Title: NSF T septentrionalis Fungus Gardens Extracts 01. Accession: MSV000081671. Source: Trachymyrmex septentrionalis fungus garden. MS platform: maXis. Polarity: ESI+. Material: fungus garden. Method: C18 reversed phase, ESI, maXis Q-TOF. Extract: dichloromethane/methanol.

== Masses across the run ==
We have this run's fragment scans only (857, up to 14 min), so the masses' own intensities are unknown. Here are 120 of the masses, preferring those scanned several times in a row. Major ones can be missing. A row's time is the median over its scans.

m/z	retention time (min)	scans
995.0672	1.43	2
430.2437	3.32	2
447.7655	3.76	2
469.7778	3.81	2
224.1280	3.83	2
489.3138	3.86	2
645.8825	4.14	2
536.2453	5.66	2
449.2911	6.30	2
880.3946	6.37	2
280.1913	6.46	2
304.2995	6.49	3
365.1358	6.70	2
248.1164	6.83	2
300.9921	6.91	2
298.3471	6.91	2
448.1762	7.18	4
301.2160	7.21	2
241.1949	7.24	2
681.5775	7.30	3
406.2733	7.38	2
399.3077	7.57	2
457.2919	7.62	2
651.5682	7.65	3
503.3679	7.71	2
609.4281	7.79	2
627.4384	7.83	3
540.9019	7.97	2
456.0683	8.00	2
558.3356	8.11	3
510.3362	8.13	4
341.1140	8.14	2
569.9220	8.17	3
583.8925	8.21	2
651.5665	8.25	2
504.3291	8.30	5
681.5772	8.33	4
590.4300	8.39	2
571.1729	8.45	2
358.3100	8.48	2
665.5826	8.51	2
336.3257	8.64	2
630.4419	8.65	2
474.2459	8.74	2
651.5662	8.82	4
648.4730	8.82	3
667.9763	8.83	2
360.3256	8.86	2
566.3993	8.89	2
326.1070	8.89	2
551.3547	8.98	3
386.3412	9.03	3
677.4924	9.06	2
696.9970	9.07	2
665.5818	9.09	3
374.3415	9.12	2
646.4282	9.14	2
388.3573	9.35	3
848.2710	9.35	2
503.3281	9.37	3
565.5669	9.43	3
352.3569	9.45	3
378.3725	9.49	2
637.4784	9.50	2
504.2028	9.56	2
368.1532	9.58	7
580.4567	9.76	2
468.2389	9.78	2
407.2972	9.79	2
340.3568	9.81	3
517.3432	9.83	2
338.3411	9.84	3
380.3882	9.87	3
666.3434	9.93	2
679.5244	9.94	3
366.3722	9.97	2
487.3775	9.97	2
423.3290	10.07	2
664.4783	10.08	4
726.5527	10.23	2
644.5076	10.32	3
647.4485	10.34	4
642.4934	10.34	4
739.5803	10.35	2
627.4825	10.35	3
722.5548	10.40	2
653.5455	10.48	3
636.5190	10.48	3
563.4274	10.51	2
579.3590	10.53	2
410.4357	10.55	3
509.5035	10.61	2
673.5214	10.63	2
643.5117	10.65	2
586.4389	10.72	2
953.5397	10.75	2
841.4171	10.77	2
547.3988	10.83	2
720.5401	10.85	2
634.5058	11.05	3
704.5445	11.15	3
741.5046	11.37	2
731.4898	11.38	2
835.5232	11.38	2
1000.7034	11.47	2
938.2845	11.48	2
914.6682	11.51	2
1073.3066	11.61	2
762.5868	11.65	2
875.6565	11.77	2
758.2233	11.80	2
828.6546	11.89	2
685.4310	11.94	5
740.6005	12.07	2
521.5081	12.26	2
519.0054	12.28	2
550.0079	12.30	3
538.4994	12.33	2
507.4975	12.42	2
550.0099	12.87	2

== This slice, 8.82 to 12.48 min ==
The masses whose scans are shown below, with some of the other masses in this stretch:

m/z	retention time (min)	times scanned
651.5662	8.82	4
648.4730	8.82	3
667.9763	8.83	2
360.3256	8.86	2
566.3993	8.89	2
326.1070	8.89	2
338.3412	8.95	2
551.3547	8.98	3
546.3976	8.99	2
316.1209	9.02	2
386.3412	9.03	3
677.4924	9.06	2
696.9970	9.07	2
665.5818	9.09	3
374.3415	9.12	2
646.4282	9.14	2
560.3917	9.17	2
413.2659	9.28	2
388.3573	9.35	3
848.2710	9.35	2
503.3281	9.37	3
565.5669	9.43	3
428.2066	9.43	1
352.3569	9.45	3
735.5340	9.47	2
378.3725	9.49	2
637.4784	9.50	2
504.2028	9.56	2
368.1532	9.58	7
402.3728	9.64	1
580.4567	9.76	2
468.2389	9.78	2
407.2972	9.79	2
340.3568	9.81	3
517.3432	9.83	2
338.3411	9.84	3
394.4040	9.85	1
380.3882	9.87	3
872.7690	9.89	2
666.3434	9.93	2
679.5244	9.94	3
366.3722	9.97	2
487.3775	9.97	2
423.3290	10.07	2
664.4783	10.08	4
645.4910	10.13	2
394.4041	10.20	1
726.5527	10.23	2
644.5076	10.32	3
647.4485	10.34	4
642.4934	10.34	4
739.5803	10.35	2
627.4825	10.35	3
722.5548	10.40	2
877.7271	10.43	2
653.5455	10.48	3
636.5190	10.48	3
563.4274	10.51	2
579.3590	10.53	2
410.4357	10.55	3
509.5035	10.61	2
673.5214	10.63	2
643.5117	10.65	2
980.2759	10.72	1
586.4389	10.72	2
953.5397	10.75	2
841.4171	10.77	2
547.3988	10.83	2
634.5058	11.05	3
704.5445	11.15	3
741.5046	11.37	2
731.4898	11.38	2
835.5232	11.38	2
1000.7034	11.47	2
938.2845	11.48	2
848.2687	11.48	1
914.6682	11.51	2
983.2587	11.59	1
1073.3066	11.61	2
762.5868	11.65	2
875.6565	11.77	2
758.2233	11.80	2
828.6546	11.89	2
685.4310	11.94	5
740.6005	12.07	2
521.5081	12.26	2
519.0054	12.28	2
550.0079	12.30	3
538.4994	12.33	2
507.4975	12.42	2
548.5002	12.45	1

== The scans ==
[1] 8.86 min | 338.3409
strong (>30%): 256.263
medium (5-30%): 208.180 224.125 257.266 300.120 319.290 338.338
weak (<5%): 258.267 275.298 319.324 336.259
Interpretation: Likely formula C22H43NO ([M+H]+, ion C22H44NO+). This scan alone may not settle the call.
Assigned peaks: 338.338 C22H44NO+ (precursor) | 256.263 C16H34NO+ (loss of C6H10)
Structure candidates for C22H43NO [M+H]+, most likely first: N-cyclohexylhexadecanamide, CCCCCCCCCCCCCCCC(=O)NC1CCCCC1 (0.31) | not listed (0.69)

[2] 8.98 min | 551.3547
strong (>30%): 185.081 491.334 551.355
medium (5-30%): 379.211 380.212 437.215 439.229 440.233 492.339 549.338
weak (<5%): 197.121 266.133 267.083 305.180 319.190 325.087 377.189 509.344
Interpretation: Likely formula C29H52O8 ([M+Na]+, ion C29H52NaO8+).
Assigned peaks: 551.355 C29H52NaO8+ (precursor) | 509.344 C27H50NaO7+ (loss of C2H2O) | 491.334 C27H48NaO6+ (loss of C2H4O2) | 439.229 C21H36NaO8+ | 437.215 C21H34NaO8+ | 267.083 C11H16NaO6+ | 185.081 C9H13O4+

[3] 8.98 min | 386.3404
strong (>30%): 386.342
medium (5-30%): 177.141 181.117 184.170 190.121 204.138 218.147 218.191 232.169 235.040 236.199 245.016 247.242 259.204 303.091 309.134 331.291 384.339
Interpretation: Best ion formula, uncertain: C26H44NO+. This scan alone may not settle the call.

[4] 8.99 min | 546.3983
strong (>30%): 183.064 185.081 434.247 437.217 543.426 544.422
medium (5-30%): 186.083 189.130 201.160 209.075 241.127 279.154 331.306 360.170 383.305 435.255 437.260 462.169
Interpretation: Comes out with scan 2, and the two masses fit one molecule, C29H52O8, as [M+Na]+ there and [M+NH4]+ here. The ion is then C29H56NO8+.

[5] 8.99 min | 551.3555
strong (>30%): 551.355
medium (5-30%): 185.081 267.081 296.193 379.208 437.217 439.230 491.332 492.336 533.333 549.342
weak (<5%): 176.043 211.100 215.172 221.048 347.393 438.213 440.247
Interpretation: Best ion formula, uncertain: C29H52NaO8+.

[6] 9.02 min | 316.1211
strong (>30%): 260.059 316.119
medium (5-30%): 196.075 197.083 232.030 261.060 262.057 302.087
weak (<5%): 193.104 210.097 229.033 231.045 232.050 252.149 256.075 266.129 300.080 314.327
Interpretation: Likely Bumetrizole, Cc1cc(-n2nc3ccc(Cl)cc3n2)c(O)c(C(C)(C)C)c1 (C17H18ClN3O, [M+H]+).
Assigned peaks: 316.119 C17H19ClN3O+ (precursor) | 260.059 C13H11ClN3O+ from *c1cc(C)cc(-n2nc3ccc(Cl)cc3n2)c1O | 197.083 C13H11NO+• | 196.075 C13H10NO+
Structure candidates for C17H18ClN3O [M+H]+, most likely first: Bumetrizole, Cc1cc(-n2nc3ccc(Cl)cc3n2)c(O)c(C(C)(C)C)c1 (0.83) | not listed (0.17)

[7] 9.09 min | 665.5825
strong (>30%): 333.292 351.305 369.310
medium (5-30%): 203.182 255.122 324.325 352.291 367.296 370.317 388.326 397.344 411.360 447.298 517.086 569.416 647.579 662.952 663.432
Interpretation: Best ion formula, uncertain: C40H77N2O5+.
Assigned peaks: 411.360 C24H47N2O3+ | 369.310 C21H41N2O3+ | 367.296 C21H39N2O3+ | 351.305 C26H39+ | 324.325 C21H42NO+ | 255.122 C13H19O5+

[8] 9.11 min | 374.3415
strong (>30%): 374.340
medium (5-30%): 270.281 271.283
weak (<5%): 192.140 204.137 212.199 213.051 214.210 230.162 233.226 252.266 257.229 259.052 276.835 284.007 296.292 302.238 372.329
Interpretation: Ion formula C25H44NO+; adduct and structure open. This scan alone may not settle the call.

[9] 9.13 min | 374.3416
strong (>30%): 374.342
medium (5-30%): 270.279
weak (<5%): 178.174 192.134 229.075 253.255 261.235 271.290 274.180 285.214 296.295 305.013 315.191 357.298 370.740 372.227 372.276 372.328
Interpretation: Ion formula C25H44NO+; adduct and structure open.
Assigned peaks: 374.342 C25H44NO+ (precursor) | 296.295 C19H38NO+ (loss of C6H6) | 270.279 C17H36NO+

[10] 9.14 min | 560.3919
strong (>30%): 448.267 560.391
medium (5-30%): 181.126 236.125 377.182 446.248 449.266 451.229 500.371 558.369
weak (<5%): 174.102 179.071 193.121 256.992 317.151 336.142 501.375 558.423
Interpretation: Likely formula C31H55NO6 ([M+Na]+, ion C31H55NNaO6+). This scan alone may not settle the call.
Assigned peaks: 560.391 C31H55NNaO6+ (precursor) | 500.371 C29H51NNaO4+ (loss of C2H4O2) | 448.267 C23H39NNaO6+ | 377.182 C18H28NNaO6+• | 336.142 C15H23NNaO6+ | 236.125 C11H19NNaO3+ | 193.121 C12H17O2+

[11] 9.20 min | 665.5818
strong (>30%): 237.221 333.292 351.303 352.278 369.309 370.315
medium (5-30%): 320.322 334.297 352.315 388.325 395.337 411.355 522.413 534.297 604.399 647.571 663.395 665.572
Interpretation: Best ion formula, uncertain: C40H77N2O5+.

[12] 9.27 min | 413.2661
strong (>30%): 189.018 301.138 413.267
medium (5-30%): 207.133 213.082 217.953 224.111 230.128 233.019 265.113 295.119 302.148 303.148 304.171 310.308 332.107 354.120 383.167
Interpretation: Ion formula C24H38NaO4+; adduct and structure open.

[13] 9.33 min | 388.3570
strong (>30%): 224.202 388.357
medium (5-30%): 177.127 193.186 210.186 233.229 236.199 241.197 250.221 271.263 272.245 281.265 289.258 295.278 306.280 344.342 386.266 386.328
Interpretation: Best ion formula, uncertain: C26H46NO+.

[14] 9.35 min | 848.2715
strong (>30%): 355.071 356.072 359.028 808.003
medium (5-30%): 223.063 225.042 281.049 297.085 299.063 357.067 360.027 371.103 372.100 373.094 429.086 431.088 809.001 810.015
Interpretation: Likely siloxane background ion.

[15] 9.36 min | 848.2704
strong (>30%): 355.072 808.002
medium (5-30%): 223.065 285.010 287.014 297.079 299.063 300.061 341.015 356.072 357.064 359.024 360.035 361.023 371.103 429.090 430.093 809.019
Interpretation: Likely siloxane background ion.

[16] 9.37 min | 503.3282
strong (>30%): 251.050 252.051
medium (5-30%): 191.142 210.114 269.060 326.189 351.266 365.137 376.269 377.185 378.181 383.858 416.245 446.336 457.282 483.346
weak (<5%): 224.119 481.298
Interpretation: Best ion formula, uncertain: C30H48O4P+.

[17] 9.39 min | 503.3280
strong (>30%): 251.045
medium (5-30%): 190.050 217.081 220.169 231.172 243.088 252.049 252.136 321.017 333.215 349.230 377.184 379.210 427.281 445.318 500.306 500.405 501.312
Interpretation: Best ion formula, uncertain: C30H48O4P+.

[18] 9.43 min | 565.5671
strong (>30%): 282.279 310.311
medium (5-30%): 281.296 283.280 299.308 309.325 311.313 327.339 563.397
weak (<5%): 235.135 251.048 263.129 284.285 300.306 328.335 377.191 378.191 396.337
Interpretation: [M+H]+ of C36H72N2O2; a weak lead is N-[2-(hexadecanoylamino)ethyl]octadecanamide, CCCCCCCCCCCCCCCCCC(=O)NCCNC(=O)CCCCCCCCCCCCCCC or something close to it.
Assigned peaks: 310.311 C20H40NO+ | 309.325 C20H41N2+ | 282.279 C18H36NO+ | 281.296 C18H37N2+

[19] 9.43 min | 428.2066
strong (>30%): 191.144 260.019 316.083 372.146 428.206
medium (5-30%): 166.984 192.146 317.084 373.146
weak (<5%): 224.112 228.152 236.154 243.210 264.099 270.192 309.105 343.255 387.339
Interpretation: Likely formula C25H33NOS2 ([M+H]+, ion C25H34NOS2+). Likely class: Benzothiazoles.
Assigned peaks: 428.206 C25H34NOS2+ (precursor) | 372.146 C21H26NOS2+ (loss of C4H8) | 316.083 C17H18NOS2+ | 260.019 C13H10NOS2+ | 191.144 C13H19O+

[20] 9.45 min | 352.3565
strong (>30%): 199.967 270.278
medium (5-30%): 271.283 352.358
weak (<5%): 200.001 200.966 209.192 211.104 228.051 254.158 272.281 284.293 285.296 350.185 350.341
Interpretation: Likely formula C23H45NO ([M+H]+, ion C23H46NO+).
Assigned peaks: 352.358 C23H46NO+ (precursor) | 270.278 C17H36NO+ (loss of C6H10)
Structure candidates for C23H45NO [M+H]+, most likely first: N-cyclohexylheptadecanamide, CCCCCCCCCCCCCCCCC(=O)NC1CCCCC1 (0.25) | CCCCCCCCCCCCCCCC(=O)N(C)C1CCCCC1 (in silico) (0.04) | not listed (0.71)

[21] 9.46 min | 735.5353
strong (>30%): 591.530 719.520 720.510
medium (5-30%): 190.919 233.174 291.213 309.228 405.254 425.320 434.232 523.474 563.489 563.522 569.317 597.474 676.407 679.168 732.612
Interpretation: Not annotated.

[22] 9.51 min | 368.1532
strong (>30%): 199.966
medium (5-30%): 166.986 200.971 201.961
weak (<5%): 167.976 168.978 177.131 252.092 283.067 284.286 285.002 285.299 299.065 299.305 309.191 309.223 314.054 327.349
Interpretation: Best ion formula, uncertain: C19H30NS3+. Some main peaks are unassigned, so the spectrum may be mixed.

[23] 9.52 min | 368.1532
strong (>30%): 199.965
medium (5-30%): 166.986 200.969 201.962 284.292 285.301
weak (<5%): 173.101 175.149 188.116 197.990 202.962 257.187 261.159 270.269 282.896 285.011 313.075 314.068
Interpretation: Best ion formula, uncertain: C19H30NS3+. Some main peaks are unassigned, so the spectrum may be mixed.

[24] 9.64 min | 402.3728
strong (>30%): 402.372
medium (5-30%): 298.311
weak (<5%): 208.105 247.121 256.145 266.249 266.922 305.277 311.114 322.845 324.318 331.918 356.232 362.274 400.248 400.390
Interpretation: Best ion formula, uncertain: C27H48NO+.

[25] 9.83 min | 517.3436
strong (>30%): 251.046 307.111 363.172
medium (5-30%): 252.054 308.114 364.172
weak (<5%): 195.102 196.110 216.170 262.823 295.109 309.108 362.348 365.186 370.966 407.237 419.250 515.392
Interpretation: Likely formula C31H49O4P ([M+H]+, ion C31H50O4P+). Likely class: Organic phosphoric acids and derivatives.
Assigned peaks: 363.172 C20H28O4P+ | 252.054 C12H13O4P+• | 251.046 C12H12O4P+
Structure candidates for C31H49O4P [M+H]+, most likely first: CC(C)OP(=O)(Oc1ccc(C(C)(C)C)cc1C(C)(C)C)Oc1ccc(C(C)(C)C)cc1C(C)(C)C (in silico) (0.14) | CCCOP(=O)(Oc1ccc(C(C)(C)C)cc1C(C)(C)C)Oc1ccc(C(C)(C)C)cc1C(C)(C)C (in silico) (0.06) | not listed (0.80)

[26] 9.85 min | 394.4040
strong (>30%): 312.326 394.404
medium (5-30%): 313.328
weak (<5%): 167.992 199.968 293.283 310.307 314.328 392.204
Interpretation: Likely formula C26H51NO ([M+H]+, ion C26H52NO+). Likely class: Fatty Acyls.
Assigned peaks: 394.404 C26H52NO+ (precursor) | 312.326 C20H42NO+ (loss of C6H10)
Structure candidates for C26H51NO [M+H]+, most likely first: CCCCCCCCCCCCCCCCCCCC(=O)NC1CCCCC1 (in silico) (0.17) | not listed (0.83)

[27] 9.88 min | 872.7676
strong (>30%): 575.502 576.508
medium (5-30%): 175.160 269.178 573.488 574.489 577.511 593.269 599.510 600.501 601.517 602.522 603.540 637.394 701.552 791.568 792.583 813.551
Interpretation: Ion formula C55H102NO6+; adduct and structure open.
Assigned peaks: 601.517 C39H69O4+ | 600.501 C38H66NO4+ | 575.502 C37H67O4+ | 573.488 C37H65O4+

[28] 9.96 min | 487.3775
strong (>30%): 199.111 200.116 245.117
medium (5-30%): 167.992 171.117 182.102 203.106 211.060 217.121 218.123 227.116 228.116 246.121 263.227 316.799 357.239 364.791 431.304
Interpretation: Ion formula C31H51O4+; adduct and structure open.
Assigned peaks: 245.117 C15H17O3+ | 217.121 C14H17O2+ | 203.106 C13H15O2+ | 199.111 C14H15O+ | 171.117 C13H15+

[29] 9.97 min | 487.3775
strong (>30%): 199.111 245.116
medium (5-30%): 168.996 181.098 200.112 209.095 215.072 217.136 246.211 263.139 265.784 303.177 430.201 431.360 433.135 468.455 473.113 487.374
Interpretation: Best ion formula, uncertain: C31H51O4+.

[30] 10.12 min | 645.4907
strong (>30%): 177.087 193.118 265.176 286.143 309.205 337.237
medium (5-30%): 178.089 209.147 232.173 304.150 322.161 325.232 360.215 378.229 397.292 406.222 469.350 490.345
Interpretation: No confident match or formula.

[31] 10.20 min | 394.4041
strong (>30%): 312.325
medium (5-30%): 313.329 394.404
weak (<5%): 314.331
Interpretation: Likely formula C26H51NO ([M+H]+, ion C26H52NO+).
Assigned peaks: 394.404 C26H52NO+ (precursor) | 312.325 C20H42NO+ (loss of C6H10)
Structure candidates for C26H51NO [M+H]+, most likely first: CCCCCCCCCCCCCCCCCCCC(=O)NC1CCCCC1 (in silico) (0.17) | not listed (0.83)

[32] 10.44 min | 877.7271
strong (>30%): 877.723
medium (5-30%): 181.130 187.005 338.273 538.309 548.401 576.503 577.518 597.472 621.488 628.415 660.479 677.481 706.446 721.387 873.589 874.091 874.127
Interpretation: Best ion formula, uncertain: C57H97O6+.

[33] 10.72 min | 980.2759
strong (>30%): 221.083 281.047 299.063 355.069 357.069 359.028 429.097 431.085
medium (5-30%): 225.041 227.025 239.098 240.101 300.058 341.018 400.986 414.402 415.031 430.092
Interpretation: Likely siloxane background ion. This scan alone may not settle the call.

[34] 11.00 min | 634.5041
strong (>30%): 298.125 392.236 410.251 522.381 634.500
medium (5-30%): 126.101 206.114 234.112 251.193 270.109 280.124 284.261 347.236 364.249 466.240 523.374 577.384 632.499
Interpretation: Best ion formula, uncertain: C38H68NO6+.

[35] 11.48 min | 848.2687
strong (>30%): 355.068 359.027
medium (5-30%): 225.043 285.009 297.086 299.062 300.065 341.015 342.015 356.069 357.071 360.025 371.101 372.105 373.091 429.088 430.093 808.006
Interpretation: Likely siloxane background ion.

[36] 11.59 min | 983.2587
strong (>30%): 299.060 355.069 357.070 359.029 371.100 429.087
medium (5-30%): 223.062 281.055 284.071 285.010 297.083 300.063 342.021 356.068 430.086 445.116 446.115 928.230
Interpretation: Likely siloxane background ion.

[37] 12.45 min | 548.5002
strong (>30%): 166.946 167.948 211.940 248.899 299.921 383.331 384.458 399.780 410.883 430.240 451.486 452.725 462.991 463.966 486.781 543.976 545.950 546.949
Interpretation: Likely inorganic or metal-containing ion.

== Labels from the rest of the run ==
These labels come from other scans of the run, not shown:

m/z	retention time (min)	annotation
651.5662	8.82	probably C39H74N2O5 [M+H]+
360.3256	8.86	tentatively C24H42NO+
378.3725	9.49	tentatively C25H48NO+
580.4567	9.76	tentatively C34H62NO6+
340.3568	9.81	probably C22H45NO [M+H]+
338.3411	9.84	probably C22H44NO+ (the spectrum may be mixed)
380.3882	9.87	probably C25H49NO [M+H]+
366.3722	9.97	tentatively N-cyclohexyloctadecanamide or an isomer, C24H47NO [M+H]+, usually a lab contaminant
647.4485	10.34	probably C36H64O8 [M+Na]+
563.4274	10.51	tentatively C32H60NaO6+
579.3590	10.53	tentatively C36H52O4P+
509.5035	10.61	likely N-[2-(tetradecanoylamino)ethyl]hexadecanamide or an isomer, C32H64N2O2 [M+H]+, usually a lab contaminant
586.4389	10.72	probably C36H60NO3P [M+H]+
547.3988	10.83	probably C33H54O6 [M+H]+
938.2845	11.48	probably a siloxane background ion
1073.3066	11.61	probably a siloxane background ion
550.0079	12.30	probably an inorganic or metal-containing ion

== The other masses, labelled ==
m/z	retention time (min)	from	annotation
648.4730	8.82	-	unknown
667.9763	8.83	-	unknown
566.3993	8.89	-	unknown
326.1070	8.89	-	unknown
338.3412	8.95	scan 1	probably C22H43NO [M+H]+
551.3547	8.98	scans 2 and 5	probably C29H52O8 [M+Na]+
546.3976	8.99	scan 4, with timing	probably [M+NH4]+ of the molecule that gives 551.3547 (C29H52O8)
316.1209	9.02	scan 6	likely Bumetrizole, C17H18ClN3O [M+H]+, usually a lab contaminant
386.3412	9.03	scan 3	tentatively C26H44NO+
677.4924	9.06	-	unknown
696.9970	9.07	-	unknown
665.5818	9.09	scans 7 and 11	tentatively C40H77N2O5+
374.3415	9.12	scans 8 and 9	probably C25H44NO+
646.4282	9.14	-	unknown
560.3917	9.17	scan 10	probably C31H55NO6 [M+Na]+
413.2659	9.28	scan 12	probably C24H38NaO4+
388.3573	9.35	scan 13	tentatively C26H46NO+
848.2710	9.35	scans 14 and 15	probably a siloxane background ion
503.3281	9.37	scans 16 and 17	tentatively C30H48O4P+
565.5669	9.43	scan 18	tentatively N-[2-(hexadecanoylamino)ethyl]octadecanamide or an isomer, C36H72N2O2 [M+H]+, usually a lab contaminant
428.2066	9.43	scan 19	probably C25H33NOS2 [M+H]+
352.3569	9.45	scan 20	probably C23H45NO [M+H]+
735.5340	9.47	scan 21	unknown
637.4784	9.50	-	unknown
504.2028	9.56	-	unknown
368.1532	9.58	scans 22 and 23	tentatively C19H30NS3+ (the spectrum may be mixed)
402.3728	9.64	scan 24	tentatively C27H48NO+
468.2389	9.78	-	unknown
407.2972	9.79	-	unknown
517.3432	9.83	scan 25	probably C31H49O4P [M+H]+
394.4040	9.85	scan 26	probably C26H51NO [M+H]+
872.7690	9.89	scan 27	C55H102NO6+
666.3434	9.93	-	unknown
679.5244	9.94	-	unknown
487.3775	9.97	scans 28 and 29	C31H51O4+
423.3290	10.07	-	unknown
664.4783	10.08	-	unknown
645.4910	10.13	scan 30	unknown
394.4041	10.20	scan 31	probably C26H51NO [M+H]+
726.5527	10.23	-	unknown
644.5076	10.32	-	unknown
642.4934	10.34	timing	probably [M+NH4]+ of the molecule that gives 647.4485 (C36H64O8)
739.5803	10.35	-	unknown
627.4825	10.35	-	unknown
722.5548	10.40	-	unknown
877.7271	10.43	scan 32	tentatively C57H97O6+
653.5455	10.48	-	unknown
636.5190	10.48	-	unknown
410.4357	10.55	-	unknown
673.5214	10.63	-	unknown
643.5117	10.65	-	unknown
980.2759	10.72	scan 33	probably a siloxane background ion
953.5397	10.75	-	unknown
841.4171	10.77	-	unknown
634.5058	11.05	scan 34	tentatively C38H68NO6+
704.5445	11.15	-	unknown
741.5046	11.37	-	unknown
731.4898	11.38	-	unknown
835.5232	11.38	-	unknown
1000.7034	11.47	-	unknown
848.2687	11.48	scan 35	probably a siloxane background ion
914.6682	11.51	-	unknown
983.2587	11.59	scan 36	probably a siloxane background ion
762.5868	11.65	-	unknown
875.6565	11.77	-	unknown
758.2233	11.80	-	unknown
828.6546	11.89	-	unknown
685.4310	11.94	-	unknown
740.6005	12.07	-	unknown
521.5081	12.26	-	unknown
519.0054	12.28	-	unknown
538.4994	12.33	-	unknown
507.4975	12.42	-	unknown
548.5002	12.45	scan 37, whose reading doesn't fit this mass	unknown

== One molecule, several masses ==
- At 8.98 min, 2 masses probably come from one molecule, C29H52O8: 551.3547 [M+Na]+ and 546.3976 [M+NH4]+.
- At 10.34 min, 2 masses probably come from one molecule, C36H64O8: 647.4485 [M+Na]+ and 642.4934 [M+NH4]+.